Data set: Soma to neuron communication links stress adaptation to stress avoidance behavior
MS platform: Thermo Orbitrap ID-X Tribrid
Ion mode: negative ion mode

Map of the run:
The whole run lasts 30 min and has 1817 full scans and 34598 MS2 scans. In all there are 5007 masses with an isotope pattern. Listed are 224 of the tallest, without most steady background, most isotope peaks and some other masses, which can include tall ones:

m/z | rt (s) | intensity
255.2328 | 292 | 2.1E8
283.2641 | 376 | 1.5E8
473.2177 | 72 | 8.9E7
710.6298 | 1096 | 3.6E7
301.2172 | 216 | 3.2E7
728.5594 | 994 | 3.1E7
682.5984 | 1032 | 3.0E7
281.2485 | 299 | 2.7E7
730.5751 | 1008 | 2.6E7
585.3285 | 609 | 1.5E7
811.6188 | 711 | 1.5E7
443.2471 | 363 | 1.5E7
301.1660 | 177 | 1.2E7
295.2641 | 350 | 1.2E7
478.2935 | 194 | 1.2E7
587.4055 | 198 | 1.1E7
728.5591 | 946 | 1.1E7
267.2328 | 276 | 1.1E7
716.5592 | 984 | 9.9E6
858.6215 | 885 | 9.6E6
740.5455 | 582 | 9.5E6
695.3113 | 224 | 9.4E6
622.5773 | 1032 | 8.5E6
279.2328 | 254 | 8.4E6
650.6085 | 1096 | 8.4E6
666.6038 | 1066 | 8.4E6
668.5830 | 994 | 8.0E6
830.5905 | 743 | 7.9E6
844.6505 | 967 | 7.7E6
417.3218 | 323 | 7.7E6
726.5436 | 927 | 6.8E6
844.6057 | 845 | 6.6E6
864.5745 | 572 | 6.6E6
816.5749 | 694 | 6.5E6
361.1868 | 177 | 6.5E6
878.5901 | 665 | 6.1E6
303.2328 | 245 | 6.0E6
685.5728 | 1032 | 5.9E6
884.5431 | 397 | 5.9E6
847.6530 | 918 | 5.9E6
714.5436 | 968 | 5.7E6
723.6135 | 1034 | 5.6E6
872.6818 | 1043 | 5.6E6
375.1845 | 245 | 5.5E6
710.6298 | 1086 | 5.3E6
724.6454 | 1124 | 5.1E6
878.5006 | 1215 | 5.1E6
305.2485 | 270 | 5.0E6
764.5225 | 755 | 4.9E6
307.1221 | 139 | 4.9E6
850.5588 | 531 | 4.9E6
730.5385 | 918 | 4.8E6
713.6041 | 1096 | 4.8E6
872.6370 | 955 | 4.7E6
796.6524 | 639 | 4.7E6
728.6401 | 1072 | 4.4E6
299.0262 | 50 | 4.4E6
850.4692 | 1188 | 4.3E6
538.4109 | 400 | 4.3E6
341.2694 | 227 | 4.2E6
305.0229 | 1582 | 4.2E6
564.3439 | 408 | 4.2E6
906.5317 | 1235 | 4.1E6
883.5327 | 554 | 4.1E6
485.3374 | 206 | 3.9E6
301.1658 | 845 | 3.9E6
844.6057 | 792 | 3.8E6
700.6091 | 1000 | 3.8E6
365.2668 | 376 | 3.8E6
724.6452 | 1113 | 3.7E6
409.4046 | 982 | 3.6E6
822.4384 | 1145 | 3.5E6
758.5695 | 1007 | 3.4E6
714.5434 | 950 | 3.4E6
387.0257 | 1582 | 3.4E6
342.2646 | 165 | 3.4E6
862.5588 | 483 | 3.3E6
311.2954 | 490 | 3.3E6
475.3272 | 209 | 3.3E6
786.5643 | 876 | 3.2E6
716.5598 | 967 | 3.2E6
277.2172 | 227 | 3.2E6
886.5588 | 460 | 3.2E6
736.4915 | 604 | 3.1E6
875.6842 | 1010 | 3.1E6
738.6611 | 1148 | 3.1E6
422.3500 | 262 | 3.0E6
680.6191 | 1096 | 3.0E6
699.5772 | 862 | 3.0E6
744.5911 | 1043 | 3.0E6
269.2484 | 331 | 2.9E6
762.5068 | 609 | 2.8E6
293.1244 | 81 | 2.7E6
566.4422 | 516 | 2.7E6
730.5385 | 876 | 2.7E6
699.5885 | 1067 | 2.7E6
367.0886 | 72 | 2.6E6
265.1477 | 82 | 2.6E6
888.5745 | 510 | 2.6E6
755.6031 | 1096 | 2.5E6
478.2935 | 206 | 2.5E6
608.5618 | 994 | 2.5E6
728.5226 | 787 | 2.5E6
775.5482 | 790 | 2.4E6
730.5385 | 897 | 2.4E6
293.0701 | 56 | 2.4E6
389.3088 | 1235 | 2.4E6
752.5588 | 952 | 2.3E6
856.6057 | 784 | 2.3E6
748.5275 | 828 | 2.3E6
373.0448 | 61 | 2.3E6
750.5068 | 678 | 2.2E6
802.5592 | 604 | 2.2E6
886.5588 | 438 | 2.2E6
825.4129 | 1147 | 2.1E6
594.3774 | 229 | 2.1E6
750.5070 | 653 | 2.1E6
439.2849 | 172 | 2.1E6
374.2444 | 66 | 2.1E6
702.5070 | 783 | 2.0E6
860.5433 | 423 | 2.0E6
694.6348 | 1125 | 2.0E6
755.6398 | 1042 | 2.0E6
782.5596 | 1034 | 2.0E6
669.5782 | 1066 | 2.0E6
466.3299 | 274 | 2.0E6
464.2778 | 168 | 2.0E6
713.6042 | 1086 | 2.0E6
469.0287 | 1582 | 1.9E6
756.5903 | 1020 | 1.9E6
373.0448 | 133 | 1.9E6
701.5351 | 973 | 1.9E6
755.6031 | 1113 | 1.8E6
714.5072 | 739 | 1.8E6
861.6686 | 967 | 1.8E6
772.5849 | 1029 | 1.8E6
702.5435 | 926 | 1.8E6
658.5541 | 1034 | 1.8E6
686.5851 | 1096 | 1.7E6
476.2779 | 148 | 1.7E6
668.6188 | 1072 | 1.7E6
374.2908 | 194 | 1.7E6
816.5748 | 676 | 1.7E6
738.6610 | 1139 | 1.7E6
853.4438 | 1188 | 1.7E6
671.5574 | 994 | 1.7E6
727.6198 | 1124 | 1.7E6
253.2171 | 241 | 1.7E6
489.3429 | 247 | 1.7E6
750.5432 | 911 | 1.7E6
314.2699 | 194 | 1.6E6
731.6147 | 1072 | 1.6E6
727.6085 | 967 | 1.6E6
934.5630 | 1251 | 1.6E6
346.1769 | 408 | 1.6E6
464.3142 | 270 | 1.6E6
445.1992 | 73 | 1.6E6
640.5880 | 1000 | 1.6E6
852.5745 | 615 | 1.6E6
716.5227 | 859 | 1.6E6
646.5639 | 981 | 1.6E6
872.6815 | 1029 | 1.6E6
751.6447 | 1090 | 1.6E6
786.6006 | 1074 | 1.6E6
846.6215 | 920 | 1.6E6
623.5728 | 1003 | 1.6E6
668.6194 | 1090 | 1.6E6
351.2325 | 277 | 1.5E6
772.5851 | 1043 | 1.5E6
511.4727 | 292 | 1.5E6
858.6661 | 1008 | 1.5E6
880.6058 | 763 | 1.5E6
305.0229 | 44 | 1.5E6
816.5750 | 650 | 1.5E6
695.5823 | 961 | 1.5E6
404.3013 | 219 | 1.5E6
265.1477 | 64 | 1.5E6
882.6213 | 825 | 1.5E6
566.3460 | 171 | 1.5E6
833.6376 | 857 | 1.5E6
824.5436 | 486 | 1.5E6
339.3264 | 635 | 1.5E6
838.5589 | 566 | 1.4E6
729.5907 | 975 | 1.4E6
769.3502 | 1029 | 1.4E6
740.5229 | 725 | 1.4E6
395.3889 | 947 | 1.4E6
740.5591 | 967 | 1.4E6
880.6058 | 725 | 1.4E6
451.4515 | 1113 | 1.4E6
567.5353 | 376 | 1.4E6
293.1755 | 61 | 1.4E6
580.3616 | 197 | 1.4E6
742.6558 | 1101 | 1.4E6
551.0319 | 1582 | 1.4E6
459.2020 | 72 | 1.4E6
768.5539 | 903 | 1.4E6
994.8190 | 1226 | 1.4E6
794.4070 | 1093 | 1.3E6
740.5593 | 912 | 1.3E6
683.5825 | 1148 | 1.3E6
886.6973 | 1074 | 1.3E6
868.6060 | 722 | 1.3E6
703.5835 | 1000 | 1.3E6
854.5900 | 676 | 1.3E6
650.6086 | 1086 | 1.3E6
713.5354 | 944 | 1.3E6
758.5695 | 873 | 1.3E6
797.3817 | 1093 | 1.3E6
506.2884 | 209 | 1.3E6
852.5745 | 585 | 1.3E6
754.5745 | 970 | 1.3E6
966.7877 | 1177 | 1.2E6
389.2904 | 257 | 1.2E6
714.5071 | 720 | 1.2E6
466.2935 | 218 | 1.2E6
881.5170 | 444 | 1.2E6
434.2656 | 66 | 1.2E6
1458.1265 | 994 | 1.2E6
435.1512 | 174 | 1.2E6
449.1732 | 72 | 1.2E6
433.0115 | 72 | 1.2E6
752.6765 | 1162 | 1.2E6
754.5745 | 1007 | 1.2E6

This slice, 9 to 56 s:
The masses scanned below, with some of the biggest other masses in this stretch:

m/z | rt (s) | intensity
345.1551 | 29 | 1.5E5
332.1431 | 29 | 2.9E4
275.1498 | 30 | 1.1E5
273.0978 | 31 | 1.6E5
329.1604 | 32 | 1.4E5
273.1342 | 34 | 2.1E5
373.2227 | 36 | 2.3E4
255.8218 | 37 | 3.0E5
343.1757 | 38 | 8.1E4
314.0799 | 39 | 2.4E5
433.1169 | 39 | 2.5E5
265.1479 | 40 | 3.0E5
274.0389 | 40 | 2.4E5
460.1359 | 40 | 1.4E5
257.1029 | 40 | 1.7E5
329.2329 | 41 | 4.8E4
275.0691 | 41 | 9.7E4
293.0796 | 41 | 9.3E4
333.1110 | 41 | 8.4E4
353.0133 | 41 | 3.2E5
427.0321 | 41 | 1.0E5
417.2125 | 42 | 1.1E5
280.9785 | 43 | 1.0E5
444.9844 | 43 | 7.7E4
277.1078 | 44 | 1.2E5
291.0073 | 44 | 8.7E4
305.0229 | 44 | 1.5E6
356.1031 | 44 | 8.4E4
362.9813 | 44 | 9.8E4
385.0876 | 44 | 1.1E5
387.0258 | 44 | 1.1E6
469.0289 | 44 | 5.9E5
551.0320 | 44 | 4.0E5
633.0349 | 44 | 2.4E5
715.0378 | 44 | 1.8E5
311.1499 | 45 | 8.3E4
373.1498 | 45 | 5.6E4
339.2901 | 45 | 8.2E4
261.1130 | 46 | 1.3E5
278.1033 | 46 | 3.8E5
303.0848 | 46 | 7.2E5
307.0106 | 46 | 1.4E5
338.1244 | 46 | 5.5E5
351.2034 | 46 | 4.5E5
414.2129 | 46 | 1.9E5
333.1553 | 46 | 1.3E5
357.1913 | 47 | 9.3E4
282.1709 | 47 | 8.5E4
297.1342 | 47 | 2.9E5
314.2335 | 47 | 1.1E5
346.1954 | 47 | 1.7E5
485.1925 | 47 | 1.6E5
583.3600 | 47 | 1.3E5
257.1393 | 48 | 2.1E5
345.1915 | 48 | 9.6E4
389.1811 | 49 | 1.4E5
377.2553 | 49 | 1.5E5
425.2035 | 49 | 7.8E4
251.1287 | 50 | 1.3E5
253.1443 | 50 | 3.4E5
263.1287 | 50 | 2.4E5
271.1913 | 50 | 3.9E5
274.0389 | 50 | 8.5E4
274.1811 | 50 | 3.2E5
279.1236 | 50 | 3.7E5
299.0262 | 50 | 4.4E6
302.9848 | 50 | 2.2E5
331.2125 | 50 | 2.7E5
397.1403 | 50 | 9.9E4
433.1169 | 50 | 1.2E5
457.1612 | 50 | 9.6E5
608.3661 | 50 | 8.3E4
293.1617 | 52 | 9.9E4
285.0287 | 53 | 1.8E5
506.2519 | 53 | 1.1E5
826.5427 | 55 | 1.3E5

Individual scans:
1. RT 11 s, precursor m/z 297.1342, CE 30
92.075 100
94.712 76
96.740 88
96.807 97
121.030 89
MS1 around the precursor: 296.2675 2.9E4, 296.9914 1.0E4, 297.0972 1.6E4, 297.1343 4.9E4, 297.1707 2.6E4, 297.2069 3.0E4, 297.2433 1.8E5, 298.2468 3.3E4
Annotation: Ion formula probably C15H21O6-. The spectrum may be mixed.

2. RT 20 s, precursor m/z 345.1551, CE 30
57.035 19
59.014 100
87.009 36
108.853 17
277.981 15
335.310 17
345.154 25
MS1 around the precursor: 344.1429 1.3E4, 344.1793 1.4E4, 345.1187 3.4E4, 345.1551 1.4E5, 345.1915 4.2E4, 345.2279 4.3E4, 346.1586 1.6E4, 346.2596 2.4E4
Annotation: Ion formula C16H25O8-; adduct and structure open.
Annotated peaks:
345.154 precursor
87.009 C3H3O3-
59.014 C2H3O2-
57.035 C3H5O-

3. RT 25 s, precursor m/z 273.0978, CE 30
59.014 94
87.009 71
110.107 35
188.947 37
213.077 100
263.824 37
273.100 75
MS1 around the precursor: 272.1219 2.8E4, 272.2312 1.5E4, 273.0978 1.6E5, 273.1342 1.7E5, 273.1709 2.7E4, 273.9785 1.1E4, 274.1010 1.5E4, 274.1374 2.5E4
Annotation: Ion formula C12H17O7-; adduct and structure open.
Annotated peaks:
273.100 precursor
213.077 C10H13O5- (C2H4O2 lost)
87.009 C3H3O3-
59.014 C2H3O2-

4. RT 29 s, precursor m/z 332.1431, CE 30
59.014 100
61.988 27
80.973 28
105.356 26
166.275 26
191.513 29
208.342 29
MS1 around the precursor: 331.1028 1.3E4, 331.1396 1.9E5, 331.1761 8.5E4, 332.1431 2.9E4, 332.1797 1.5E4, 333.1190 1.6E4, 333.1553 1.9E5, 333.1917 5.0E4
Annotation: Ion formula C15H23O8-; adduct and structure open. What was isolated is the M+1 isotope of that ion.

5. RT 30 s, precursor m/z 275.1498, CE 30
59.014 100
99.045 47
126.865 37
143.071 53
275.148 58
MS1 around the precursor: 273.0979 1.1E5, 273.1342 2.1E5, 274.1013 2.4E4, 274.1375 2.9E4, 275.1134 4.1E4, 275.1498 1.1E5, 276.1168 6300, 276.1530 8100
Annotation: Ion formula C13H23O6-; adduct and structure open.
Annotated peaks:
275.148 precursor
143.071 C7H11O3-
99.045 C5H7O2-
59.014 C2H3O2-

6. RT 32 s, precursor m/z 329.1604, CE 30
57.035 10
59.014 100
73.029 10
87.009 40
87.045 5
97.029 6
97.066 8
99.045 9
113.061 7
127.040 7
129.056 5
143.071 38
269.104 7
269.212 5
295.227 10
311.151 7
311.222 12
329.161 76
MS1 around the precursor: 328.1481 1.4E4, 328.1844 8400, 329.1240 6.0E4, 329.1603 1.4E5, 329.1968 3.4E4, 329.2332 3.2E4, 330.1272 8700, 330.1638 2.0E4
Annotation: Ion formula C16H25O7-; adduct and structure open.
Annotated peaks:
329.161 precursor
311.151 C16H23O6- (H2O lost)
269.104 C13H17O6- (C3H8O lost)
143.071 C7H11O3-
129.056 C6H9O3-
127.040 C6H7O3-
113.061 C6H9O2-
99.045 C5H7O2-
97.066 C6H9O-
97.029 C5H5O2-
87.045 C4H7O2-
87.009 C3H3O3-
73.029 C3H5O2-
59.014 C2H3O2-
57.035 C3H5O-

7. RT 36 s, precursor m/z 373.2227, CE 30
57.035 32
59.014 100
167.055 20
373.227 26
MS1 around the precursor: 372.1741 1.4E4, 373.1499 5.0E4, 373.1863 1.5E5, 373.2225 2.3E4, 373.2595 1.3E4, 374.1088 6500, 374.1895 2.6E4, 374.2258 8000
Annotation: Ion formula C19H33O7-; adduct and structure open.
Annotated peaks:
373.227 precursor
167.055 C5H11O6-
59.014 C2H3O2-
57.035 C3H5O-

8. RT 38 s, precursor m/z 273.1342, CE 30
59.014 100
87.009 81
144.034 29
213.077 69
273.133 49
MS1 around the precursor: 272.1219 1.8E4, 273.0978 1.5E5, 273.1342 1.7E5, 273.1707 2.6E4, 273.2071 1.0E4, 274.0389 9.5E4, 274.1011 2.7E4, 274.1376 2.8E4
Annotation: Ion formula C13H21O6-; adduct and structure open.
Annotated peaks:
273.133 precursor
213.077 C10H13O5- (C3H8O lost)
87.009 C3H3O3-
59.014 C2H3O2-

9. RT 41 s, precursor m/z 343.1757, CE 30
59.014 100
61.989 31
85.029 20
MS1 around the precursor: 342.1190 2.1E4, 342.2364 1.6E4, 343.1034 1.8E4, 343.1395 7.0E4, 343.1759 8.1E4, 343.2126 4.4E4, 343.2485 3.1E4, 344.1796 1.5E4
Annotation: Ion formula C17H27O7-; adduct and structure open.
Annotated peaks:
85.029 C4H5O2-
59.014 C2H3O2-

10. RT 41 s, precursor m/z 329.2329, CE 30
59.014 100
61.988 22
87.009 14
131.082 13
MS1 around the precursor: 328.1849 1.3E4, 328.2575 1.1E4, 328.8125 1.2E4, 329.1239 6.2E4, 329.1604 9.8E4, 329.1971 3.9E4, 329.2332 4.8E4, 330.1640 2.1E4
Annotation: Ion formula C18H33O5-; adduct and structure open.
Annotated peaks:
87.009 C3H3O3-
59.014 C2H3O2-

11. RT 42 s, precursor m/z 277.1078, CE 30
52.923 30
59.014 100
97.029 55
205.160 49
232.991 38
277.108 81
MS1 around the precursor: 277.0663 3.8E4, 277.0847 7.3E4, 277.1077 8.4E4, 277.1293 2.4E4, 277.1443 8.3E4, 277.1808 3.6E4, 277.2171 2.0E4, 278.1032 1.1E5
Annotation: Ion formula C15H17O5-; adduct and structure open.
Annotated peaks:
277.108 precursor
97.029 C5H5O2-
59.014 C2H3O2-

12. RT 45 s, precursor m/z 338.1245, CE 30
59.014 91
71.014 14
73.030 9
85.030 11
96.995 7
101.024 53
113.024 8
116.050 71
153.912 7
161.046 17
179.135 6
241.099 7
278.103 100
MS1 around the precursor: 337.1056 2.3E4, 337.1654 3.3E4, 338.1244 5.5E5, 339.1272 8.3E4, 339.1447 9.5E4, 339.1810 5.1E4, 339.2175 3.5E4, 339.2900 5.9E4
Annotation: Ion formula C16H20NO7-; adduct and structure open.
Annotated peaks:
278.103 C14H16NO5- (C2H4O2 lost)
161.046 C6H9O5-
116.050 C8H6N-
113.024 C5H5O3-
101.024 C4H5O3-
85.030 C4H5O2-
73.030 C3H5O2-
71.014 C3H3O2-
59.014 C2H3O2-

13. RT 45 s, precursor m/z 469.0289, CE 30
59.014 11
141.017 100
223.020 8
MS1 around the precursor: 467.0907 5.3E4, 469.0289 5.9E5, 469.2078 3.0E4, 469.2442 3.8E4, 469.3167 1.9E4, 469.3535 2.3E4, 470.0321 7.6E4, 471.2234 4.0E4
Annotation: Probably not a sample metabolite as such: salt cluster ion, C12H18O12Na5-.

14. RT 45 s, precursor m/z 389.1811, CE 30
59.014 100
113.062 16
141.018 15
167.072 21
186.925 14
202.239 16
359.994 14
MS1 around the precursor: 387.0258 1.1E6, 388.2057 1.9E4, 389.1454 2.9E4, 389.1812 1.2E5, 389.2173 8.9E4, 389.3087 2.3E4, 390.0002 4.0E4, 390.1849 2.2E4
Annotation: Ion formula C18H29O9-; adduct and structure open.
Annotated peaks:
167.072 C9H11O3-
113.062 C6H9O2-
59.014 C2H3O2-

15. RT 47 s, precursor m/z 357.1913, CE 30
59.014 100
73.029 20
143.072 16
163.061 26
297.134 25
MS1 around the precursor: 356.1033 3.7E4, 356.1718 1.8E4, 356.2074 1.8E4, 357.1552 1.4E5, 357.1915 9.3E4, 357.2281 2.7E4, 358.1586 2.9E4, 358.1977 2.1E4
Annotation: Ion formula C18H29O7-; adduct and structure open.
Annotated peaks:
297.134 C15H21O6- (C3H8O lost)
163.061 C6H11O5-
143.072 C7H11O3-
73.029 C3H5O2-
59.014 C2H3O2-

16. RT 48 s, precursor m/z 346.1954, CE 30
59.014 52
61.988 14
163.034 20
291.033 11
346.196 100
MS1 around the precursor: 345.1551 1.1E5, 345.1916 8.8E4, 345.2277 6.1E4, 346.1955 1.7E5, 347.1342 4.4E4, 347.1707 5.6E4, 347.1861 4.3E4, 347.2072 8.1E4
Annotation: Ion formula probably C17H29O7-. What was isolated is the M+1 isotope of that ion.

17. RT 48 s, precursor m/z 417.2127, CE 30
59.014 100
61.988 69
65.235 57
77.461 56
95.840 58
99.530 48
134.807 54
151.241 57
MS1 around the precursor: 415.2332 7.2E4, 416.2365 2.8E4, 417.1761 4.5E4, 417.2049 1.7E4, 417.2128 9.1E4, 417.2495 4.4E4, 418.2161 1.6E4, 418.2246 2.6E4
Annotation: Ion formula C20H33O9-; adduct and structure open. Another ion of the same compound would help confirm this. Some main peaks are unassigned, so the spectrum may be mixed. The spectrum may be mixed.

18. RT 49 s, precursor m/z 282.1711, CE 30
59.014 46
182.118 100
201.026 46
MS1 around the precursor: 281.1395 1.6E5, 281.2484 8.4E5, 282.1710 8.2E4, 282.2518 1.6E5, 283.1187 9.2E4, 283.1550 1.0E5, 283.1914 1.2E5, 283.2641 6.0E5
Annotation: Ion formula probably C15H24NO4-. A better scan would help confirm this. The spectrum may be mixed.
Annotated peaks:
182.118 C10H16NO2-
59.014 C2H3O2-

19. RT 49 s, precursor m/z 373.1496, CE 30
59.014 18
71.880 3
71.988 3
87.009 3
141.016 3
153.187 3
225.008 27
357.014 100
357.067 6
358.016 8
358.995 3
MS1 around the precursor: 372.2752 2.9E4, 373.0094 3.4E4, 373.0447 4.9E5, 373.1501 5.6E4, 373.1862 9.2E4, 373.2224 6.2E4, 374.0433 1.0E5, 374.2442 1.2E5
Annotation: Ion formula probably C17H25O9-. A better scan would help confirm this. Some main peaks are unassigned, so the spectrum may be mixed. The spectrum may be mixed.

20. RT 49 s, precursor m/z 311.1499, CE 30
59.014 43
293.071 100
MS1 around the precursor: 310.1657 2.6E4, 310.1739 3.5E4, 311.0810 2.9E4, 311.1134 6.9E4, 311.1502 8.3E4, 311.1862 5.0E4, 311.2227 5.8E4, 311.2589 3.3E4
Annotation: Ion formula probably C16H23O6-. Another ion of the same compound would help confirm this. The spectrum may be mixed.

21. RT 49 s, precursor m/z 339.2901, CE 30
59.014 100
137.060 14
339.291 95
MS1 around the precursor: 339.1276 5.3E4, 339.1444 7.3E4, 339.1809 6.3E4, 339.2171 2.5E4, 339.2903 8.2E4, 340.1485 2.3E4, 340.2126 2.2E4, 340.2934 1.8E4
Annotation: Ion formula probably C21H39O3-. A better scan would help confirm this. The spectrum may be mixed.
Annotated peaks:
339.291 precursor
137.060 C8H9O2-
59.014 C2H3O2-

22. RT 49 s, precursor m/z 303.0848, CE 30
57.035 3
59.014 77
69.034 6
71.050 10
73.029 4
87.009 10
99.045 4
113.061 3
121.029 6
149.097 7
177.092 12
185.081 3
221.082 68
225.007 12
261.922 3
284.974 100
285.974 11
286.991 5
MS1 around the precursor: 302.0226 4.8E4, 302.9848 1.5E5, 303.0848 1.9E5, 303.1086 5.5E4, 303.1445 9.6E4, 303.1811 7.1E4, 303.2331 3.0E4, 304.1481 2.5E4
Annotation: No annotation. The spectrum may be mixed.

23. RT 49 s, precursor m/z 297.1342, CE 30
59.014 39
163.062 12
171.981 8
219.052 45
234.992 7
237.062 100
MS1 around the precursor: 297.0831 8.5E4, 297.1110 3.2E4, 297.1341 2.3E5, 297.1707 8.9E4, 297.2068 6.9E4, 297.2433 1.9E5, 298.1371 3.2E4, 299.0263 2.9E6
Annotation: Ion formula C15H21O6-; adduct and structure open. A better scan would help confirm this. The spectrum may be mixed.

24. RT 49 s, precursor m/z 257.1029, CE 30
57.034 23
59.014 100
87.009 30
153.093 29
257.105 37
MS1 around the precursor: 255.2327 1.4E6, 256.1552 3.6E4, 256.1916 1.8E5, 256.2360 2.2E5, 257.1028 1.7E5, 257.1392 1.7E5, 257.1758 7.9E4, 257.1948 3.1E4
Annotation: Ion formula C12H17O6-; adduct and structure open.
Annotated peaks:
257.105 precursor
153.093 C9H13O2-
87.009 C3H3O3-
59.014 C2H3O2-
57.034 C3H5O-

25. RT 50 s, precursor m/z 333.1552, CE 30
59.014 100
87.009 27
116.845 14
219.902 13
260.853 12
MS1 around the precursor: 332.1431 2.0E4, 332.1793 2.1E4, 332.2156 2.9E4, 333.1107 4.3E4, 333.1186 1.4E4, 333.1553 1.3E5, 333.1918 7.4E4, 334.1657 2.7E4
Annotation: Ion formula C15H25O8-; adduct and structure open.
Annotated peaks:
87.009 C3H3O3-
59.014 C2H3O2-

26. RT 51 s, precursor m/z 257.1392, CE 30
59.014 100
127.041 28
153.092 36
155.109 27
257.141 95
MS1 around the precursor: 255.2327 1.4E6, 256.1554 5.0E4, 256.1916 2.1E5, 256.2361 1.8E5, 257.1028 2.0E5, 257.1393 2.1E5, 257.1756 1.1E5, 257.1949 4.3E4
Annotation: Ion formula C13H21O5-; adduct and structure open.
Annotated peaks:
257.141 precursor
153.092 C9H13O2-
127.041 C6H7O3-
59.014 C2H3O2-

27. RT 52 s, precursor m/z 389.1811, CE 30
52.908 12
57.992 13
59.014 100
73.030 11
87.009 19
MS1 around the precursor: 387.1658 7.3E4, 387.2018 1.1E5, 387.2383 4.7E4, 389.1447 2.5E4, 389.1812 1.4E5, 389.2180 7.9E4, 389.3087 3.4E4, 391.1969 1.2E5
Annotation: Ion formula C18H29O9-; adduct and structure open.
Annotated peaks:
87.009 C3H3O3-
73.030 C3H5O2-
59.014 C2H3O2-

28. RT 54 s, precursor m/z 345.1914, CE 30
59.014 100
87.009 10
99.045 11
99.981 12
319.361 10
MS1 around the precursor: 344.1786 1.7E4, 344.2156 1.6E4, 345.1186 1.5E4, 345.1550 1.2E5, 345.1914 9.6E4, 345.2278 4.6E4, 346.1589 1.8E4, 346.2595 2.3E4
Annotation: Ion formula probably C17H29O7-. The spectrum may be mixed.
Annotated peaks:
99.981 C3O4-•
99.045 C5H7O2-
87.009 C3H3O3-
59.014 C2H3O2-

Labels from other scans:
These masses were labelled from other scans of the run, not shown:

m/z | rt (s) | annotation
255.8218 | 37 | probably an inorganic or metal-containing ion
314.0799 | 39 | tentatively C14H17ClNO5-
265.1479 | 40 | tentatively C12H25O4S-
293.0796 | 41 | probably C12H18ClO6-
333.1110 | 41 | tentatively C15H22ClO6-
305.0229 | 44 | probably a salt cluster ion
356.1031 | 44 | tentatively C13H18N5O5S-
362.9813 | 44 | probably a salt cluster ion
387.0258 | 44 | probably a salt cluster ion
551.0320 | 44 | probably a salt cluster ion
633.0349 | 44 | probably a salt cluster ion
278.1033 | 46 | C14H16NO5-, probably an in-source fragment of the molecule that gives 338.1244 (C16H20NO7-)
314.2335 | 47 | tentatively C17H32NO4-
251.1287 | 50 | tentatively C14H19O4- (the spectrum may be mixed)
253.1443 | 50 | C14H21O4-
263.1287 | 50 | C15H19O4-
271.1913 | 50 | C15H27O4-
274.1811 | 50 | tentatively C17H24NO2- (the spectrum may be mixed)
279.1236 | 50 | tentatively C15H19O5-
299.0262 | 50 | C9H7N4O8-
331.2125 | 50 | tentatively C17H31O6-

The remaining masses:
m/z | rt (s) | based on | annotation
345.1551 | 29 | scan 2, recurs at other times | C16H25O8- (perhaps background, or a peak's tail)
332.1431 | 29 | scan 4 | perhaps an isotope peak of C15H23O8-
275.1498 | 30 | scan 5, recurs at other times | C13H23O6- (perhaps background, or a peak's tail)
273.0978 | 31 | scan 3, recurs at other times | C12H17O7- (perhaps background, or a peak's tail)
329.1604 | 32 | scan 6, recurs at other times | C16H25O7- (perhaps background, or a peak's tail)
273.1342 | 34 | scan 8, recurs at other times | C13H21O6- (perhaps background, or a peak's tail)
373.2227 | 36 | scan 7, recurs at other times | C19H33O7- (perhaps background, or a peak's tail)
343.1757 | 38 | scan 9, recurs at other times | C17H27O7- (perhaps background, or a peak's tail)
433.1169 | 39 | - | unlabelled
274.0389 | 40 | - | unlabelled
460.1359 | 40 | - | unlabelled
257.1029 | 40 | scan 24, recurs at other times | C12H17O6- (perhaps background, or a peak's tail)
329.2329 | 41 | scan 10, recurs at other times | C18H33O5- (perhaps background, or a peak's tail)
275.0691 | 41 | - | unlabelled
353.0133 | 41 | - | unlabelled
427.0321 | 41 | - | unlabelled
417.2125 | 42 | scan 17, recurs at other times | probably C20H33O9- (the spectrum may be mixed) (perhaps background, or a peak's tail)
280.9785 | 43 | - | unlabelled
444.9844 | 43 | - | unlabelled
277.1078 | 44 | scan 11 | C15H17O5-
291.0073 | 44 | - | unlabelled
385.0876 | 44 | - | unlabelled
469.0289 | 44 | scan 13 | probably a salt cluster ion
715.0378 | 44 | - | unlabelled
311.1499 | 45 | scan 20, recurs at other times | tentatively C16H23O6- (the spectrum may be mixed) (perhaps background, or a peak's tail)
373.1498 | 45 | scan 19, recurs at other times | tentatively C17H25O9- (the spectrum may be mixed) (perhaps background, or a peak's tail)
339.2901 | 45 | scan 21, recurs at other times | tentatively C21H39O3- (the spectrum may be mixed) (perhaps background, or a peak's tail)
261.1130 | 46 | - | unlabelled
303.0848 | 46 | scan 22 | unlabelled
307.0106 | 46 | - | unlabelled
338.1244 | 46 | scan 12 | C16H20NO7-
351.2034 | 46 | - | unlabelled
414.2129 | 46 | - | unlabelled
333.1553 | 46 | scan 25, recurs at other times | C15H25O8- (perhaps background, or a peak's tail)
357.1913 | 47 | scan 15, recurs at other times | C18H29O7- (perhaps background, or a peak's tail)
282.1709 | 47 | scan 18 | tentatively C15H24NO4- (the spectrum may be mixed)
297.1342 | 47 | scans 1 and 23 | tentatively C15H21O6- (the spectrum may be mixed)
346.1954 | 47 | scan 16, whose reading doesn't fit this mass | unlabelled
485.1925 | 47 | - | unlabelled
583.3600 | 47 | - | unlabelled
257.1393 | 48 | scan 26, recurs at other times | C13H21O5- (perhaps background, or a peak's tail)
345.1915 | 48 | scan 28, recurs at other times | tentatively C17H29O7- (the spectrum may be mixed) (perhaps background, or a peak's tail)
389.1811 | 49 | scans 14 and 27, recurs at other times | C18H29O9- (perhaps background, or a peak's tail)
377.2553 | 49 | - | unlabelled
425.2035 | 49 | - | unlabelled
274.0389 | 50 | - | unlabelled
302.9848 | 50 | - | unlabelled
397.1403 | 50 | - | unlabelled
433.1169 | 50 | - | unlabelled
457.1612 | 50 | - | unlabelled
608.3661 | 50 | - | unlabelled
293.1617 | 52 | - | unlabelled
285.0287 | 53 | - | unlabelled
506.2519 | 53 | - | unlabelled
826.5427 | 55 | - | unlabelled